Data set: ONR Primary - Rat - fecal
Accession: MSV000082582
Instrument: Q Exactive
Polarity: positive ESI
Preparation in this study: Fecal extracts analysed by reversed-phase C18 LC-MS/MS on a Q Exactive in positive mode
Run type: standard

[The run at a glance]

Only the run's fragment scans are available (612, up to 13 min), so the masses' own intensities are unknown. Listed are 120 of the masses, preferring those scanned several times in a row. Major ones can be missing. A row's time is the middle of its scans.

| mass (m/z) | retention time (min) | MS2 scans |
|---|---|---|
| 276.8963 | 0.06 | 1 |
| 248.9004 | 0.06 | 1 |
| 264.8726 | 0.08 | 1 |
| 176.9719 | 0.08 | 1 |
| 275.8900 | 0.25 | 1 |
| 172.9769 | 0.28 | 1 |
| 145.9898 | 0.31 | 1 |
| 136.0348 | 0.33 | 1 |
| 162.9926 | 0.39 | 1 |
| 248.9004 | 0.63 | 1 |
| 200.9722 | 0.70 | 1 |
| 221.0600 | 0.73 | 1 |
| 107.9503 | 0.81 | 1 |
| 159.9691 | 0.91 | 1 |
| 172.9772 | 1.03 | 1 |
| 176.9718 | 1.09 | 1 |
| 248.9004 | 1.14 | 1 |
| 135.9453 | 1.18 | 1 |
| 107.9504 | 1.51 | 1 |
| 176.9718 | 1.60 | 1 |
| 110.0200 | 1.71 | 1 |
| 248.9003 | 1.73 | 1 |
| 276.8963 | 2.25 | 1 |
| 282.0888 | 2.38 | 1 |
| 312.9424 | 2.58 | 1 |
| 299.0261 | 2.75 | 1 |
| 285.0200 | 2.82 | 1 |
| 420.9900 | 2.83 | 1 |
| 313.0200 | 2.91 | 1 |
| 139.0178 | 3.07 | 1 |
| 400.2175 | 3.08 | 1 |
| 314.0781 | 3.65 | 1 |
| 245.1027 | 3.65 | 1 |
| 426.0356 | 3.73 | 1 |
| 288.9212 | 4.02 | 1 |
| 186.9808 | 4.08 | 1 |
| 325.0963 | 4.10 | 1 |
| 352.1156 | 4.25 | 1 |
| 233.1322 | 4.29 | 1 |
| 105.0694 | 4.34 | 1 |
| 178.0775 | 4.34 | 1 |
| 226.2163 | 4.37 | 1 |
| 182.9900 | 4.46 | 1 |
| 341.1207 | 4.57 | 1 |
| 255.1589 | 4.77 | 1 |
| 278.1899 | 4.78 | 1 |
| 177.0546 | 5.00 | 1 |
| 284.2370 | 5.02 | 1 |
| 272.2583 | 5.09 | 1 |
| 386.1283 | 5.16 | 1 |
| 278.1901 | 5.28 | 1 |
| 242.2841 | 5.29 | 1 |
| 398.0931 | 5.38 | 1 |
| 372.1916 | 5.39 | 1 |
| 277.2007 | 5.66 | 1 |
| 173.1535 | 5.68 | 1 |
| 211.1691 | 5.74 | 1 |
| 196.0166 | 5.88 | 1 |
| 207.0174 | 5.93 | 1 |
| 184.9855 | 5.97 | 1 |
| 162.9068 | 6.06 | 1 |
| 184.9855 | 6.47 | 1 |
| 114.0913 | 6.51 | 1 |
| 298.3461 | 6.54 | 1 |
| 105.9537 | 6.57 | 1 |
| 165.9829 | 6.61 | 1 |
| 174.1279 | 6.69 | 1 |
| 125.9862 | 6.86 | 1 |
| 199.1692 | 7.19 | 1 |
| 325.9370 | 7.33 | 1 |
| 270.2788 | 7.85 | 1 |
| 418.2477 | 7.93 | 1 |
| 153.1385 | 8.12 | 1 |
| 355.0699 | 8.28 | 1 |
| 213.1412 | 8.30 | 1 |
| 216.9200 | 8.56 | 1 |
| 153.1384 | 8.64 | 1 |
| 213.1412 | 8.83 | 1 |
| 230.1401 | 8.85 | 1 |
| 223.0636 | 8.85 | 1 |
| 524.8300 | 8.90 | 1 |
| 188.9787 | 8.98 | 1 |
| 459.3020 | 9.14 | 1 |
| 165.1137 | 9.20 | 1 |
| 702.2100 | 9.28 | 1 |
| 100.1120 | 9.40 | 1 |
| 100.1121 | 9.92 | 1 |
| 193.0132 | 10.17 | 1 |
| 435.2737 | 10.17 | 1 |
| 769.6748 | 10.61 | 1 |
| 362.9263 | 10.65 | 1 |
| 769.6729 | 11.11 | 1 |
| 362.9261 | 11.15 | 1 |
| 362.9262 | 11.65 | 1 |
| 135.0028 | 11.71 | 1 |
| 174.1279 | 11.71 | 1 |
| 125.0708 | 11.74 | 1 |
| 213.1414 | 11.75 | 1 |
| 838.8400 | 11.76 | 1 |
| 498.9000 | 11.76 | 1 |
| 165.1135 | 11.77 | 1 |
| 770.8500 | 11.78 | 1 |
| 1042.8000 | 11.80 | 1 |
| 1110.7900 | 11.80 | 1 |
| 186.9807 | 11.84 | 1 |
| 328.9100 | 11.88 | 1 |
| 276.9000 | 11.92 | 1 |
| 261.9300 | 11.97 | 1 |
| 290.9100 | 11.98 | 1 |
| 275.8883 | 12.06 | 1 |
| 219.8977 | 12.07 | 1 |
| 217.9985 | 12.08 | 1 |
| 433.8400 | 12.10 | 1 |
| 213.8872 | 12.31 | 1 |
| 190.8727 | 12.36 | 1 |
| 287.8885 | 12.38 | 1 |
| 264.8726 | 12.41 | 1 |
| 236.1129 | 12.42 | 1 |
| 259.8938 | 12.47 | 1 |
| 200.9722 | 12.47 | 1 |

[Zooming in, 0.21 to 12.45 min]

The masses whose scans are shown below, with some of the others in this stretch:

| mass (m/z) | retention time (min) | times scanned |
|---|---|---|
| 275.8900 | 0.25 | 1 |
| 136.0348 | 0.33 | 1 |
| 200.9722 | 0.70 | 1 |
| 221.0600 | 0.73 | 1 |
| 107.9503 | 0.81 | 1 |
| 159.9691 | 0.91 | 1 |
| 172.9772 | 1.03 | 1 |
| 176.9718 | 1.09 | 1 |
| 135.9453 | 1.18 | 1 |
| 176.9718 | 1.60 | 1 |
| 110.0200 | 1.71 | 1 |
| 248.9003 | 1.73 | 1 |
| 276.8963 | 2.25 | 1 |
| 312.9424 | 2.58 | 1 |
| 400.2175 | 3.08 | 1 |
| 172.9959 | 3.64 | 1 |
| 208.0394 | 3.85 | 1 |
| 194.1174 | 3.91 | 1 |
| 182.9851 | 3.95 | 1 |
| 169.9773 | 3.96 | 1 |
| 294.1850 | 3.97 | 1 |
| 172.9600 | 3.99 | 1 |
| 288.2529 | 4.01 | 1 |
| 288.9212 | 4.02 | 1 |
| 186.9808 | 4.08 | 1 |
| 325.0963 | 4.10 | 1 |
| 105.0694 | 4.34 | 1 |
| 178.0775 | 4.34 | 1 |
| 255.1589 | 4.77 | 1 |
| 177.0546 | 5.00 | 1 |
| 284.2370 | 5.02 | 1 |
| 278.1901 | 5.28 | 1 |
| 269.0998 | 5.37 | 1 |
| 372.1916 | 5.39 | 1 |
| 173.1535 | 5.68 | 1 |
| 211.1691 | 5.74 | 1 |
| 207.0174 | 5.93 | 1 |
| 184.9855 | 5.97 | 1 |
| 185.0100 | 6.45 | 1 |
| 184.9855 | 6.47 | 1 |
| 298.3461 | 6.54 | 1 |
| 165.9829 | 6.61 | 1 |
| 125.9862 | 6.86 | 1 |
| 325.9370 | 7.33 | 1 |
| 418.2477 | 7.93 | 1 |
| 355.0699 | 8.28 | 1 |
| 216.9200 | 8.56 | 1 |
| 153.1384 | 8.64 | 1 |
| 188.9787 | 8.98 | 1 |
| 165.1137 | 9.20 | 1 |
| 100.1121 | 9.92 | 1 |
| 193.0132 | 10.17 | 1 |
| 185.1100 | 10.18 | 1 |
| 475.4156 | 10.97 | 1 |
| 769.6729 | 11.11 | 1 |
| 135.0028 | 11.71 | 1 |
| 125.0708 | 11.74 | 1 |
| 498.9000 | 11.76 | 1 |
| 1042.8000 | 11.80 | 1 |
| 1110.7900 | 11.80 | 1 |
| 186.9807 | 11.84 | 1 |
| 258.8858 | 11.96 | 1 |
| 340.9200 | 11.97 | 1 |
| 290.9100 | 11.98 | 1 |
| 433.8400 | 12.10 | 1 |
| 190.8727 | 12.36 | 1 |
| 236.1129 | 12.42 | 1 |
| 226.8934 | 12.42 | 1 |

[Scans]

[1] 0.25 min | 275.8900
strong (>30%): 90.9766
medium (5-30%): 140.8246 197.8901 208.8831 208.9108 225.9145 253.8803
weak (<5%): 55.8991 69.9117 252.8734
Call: Likely inorganic or metal-containing ion.

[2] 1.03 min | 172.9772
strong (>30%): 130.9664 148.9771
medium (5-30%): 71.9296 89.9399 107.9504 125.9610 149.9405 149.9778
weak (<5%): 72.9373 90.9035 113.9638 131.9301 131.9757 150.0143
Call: Likely inorganic or metal-containing ion.

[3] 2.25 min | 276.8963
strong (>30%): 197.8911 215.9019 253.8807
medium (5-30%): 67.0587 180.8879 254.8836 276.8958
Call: Likely inorganic or metal-containing ion.

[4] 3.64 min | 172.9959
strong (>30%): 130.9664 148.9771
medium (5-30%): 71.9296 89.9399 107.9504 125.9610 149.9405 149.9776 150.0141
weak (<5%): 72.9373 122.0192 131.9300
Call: Likely inorganic or metal-containing ion.

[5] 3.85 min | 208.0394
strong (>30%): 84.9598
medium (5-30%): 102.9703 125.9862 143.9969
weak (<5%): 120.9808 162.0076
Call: Likely calcium adduct ion: CaC7H10N3O2+.

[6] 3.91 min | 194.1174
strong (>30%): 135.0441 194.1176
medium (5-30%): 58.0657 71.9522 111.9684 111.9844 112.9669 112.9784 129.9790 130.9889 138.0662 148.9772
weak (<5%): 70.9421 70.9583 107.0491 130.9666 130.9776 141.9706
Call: Ion C11H16NO2+, likely [M]+ of C11H16NO2; structure open.

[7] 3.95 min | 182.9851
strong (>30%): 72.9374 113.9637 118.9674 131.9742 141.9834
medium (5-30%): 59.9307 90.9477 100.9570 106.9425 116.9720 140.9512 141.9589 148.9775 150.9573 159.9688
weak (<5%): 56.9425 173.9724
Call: Likely inorganic or metal-containing ion.

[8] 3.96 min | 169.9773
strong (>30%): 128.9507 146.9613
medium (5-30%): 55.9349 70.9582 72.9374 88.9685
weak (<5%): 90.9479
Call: Likely inorganic or metal-containing ion.

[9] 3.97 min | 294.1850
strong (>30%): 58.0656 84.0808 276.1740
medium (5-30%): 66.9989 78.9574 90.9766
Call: Tentatively E-10-Hydroxyamitriptyline, CN(C)CCC=C1c2ccccc2CC(O)c2ccccc21 (C20H23NO, [M+H]+). Likely class: Dibenzocycloheptenes.
Annotated peaks: 276.1740: C20H22N+; 84.0808: C5H10N+; 58.0656: C3H8N+
Possible structures for C20H23NO [M+H]+ (probability): E-10-Hydroxyamitriptyline, CN(C)CCC=C1c2ccccc2CC(O)c2ccccc21 68%; CN(C)CCCC1(O)c2ccccc2C=Cc2ccccc21 7%; none of these 25%

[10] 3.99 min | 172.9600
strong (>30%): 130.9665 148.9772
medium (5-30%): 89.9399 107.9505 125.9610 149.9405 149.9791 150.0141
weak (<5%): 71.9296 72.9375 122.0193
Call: Likely inorganic or metal-containing ion.

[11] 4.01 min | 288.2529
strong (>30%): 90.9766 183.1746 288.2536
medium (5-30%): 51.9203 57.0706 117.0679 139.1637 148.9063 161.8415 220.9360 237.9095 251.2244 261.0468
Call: Composition C16H34NO3+; not identified further.

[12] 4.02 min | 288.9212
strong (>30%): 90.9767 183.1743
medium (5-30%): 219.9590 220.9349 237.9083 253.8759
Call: Likely inorganic or metal-containing ion.

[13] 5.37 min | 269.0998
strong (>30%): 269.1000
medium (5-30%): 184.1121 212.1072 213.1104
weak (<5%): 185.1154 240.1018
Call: Best ion formula, uncertain: C16H14NO3+. The selected precursor is its M+1 isotope peak.

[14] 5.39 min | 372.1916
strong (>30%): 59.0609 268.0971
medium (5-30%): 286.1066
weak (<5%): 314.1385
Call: Candidate ion formulas, none certain: C20H26N3O4+, score 0.85. If right, neutral C20H25N3O4, [M+H]+. Under C20H26N3O4+: fragments: 286.1066 C16H16NO4+, 268.0971 C16H14NO3+, 59.0609 C2H7N2+. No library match.

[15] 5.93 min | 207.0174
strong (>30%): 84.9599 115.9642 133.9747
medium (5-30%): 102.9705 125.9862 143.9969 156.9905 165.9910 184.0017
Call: Likely inorganic or metal-containing ion.

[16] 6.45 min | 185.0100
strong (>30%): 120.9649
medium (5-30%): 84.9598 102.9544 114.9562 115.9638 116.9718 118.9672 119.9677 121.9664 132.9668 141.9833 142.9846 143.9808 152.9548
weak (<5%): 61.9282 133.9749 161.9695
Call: Likely inorganic or metal-containing ion.

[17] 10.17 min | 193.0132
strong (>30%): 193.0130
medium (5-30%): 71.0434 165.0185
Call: Ion C9H5O5+, likely [M+H]+ of C9H4O5; structure open. A better scan would help confirm this.
Annotated peaks: 193.0130: C9H5O5+ (precursor); 165.0185: C8H5O4+
Possible structures for C9H4O5 [M+H]+ (probability): Trimellitic anhydride, O=C(O)c1ccc2c(c1)C(=O)OC2=O 27%; 2-hydroxy-5,6-dioxo-1-benzofuran-3-carbaldehyde, O=Cc1c(O)oc2c1=CC(=O)C(=O)C=2 9%; 3H-furo[3,4-f][1,2]benzodioxole-5,7-dione, O=C1OC(=O)c2cc3c(cc21)COO3 5%; none of these 59%

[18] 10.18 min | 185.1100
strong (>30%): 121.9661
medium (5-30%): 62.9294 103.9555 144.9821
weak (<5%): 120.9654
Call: Likely inorganic or metal-containing ion.

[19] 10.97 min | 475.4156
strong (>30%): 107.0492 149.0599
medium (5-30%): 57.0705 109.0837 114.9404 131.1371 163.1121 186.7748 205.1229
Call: [M+H]+ of C31H54O3; a weak lead is octadecyl 3-(3-tert-butyl-4-hydroxyphenyl)propanoate, CCCCCCCCCCCCCCCCCCOC(=O)CCc1ccc(O)c(C(C)(C)C)c1 or something close to it. Likely class: Fatty Acyls.
Annotated peaks: 205.1229: C13H17O2+; 163.1121: C11H15O+; 149.0599: C9H9O2+; 107.0492: C7H7O+; 57.0705: C4H9+

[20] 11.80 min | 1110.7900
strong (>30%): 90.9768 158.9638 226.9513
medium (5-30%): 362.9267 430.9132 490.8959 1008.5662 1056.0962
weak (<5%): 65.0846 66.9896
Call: Likely salt cluster ion.

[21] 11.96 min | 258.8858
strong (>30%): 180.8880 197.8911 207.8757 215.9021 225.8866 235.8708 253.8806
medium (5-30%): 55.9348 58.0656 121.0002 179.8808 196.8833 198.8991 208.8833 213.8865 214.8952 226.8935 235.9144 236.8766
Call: Likely inorganic or metal-containing ion.

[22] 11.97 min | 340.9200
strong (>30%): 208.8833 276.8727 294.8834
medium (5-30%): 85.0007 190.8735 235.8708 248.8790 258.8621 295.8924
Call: Likely inorganic or metal-containing ion.

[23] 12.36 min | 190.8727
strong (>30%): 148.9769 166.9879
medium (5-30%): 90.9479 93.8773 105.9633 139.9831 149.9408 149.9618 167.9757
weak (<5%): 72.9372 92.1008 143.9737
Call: Likely inorganic or metal-containing ion.

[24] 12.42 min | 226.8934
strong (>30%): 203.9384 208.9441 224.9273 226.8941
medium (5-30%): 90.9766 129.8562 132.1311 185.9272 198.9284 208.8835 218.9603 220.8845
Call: Likely inorganic or metal-containing ion.

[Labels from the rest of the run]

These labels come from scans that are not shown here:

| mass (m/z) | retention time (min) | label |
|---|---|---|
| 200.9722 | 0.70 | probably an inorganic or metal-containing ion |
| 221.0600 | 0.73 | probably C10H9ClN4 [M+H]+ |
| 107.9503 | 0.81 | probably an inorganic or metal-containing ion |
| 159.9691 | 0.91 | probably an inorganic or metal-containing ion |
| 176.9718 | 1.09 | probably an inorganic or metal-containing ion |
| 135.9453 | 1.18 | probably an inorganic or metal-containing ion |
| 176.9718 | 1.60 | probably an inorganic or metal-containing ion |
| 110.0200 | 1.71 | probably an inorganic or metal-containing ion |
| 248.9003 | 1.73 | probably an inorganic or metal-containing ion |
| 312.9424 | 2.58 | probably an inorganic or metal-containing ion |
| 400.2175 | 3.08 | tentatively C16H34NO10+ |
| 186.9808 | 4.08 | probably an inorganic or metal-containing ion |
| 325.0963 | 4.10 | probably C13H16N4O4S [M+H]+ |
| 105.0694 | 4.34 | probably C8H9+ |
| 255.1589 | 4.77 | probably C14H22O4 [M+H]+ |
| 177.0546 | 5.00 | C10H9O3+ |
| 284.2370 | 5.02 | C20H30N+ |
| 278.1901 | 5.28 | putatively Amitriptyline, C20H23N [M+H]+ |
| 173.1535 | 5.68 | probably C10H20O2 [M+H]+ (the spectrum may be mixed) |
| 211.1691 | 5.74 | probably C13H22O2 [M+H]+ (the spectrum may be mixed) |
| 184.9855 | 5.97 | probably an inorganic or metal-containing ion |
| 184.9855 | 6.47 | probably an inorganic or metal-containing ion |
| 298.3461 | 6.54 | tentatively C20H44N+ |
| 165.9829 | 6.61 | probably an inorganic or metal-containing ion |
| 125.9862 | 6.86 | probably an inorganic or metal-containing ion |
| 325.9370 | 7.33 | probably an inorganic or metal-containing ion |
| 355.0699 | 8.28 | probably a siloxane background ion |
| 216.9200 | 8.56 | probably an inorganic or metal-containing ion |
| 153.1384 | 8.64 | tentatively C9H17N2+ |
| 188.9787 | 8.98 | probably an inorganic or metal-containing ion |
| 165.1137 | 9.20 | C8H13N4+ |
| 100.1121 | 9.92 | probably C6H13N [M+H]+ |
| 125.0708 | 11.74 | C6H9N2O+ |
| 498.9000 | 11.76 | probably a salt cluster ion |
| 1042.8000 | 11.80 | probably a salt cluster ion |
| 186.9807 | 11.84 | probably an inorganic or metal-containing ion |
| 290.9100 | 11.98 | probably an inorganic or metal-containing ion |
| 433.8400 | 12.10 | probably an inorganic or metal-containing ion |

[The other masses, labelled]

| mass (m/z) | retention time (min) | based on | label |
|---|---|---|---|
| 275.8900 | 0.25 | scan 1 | probably an inorganic or metal-containing ion |
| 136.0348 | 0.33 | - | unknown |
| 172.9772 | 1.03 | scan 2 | probably an inorganic or metal-containing ion |
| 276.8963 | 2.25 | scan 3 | probably an inorganic or metal-containing ion |
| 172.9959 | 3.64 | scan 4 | probably an inorganic or metal-containing ion |
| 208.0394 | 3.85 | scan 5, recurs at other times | probably a calcium adduct ion (perhaps background, or a peak's tail) |
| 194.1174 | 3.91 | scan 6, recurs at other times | probably C11H16NO2 [M]+ (perhaps background, or a peak's tail) |
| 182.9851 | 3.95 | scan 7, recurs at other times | probably an inorganic or metal-containing ion (perhaps background, or a peak's tail) |
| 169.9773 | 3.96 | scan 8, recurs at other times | probably an inorganic or metal-containing ion (perhaps background, or a peak's tail) |
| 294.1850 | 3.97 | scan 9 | tentatively E-10-Hydroxyamitriptyline, C20H23NO [M+H]+ |
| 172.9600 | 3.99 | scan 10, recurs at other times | probably an inorganic or metal-containing ion (perhaps background, or a peak's tail) |
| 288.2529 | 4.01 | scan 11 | probably C16H34NO3+ |
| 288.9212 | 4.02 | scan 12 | probably an inorganic or metal-containing ion |
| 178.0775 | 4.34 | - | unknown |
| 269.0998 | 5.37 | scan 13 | perhaps an isotope peak of C16H14NO3+ |
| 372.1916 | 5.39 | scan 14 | unknown |
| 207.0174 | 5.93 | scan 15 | probably an inorganic or metal-containing ion |
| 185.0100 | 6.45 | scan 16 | probably an inorganic or metal-containing ion |
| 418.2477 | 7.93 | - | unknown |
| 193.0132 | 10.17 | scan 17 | probably C9H4O5 [M+H]+ |
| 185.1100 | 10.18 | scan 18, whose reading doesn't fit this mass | unknown |
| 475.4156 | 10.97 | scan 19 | tentatively octadecyl 3-(3-tert-butyl-4-hydroxyphenyl)propanoate or an isomer, C31H54O3 [M+H]+, usually a lab contaminant |
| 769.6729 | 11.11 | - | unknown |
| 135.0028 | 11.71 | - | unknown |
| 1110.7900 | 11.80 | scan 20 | probably a salt cluster ion |
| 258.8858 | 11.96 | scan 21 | probably an inorganic or metal-containing ion |
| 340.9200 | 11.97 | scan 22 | probably an inorganic or metal-containing ion |
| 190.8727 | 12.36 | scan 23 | probably an inorganic or metal-containing ion |
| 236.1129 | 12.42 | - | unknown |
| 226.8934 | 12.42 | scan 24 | probably an inorganic or metal-containing ion |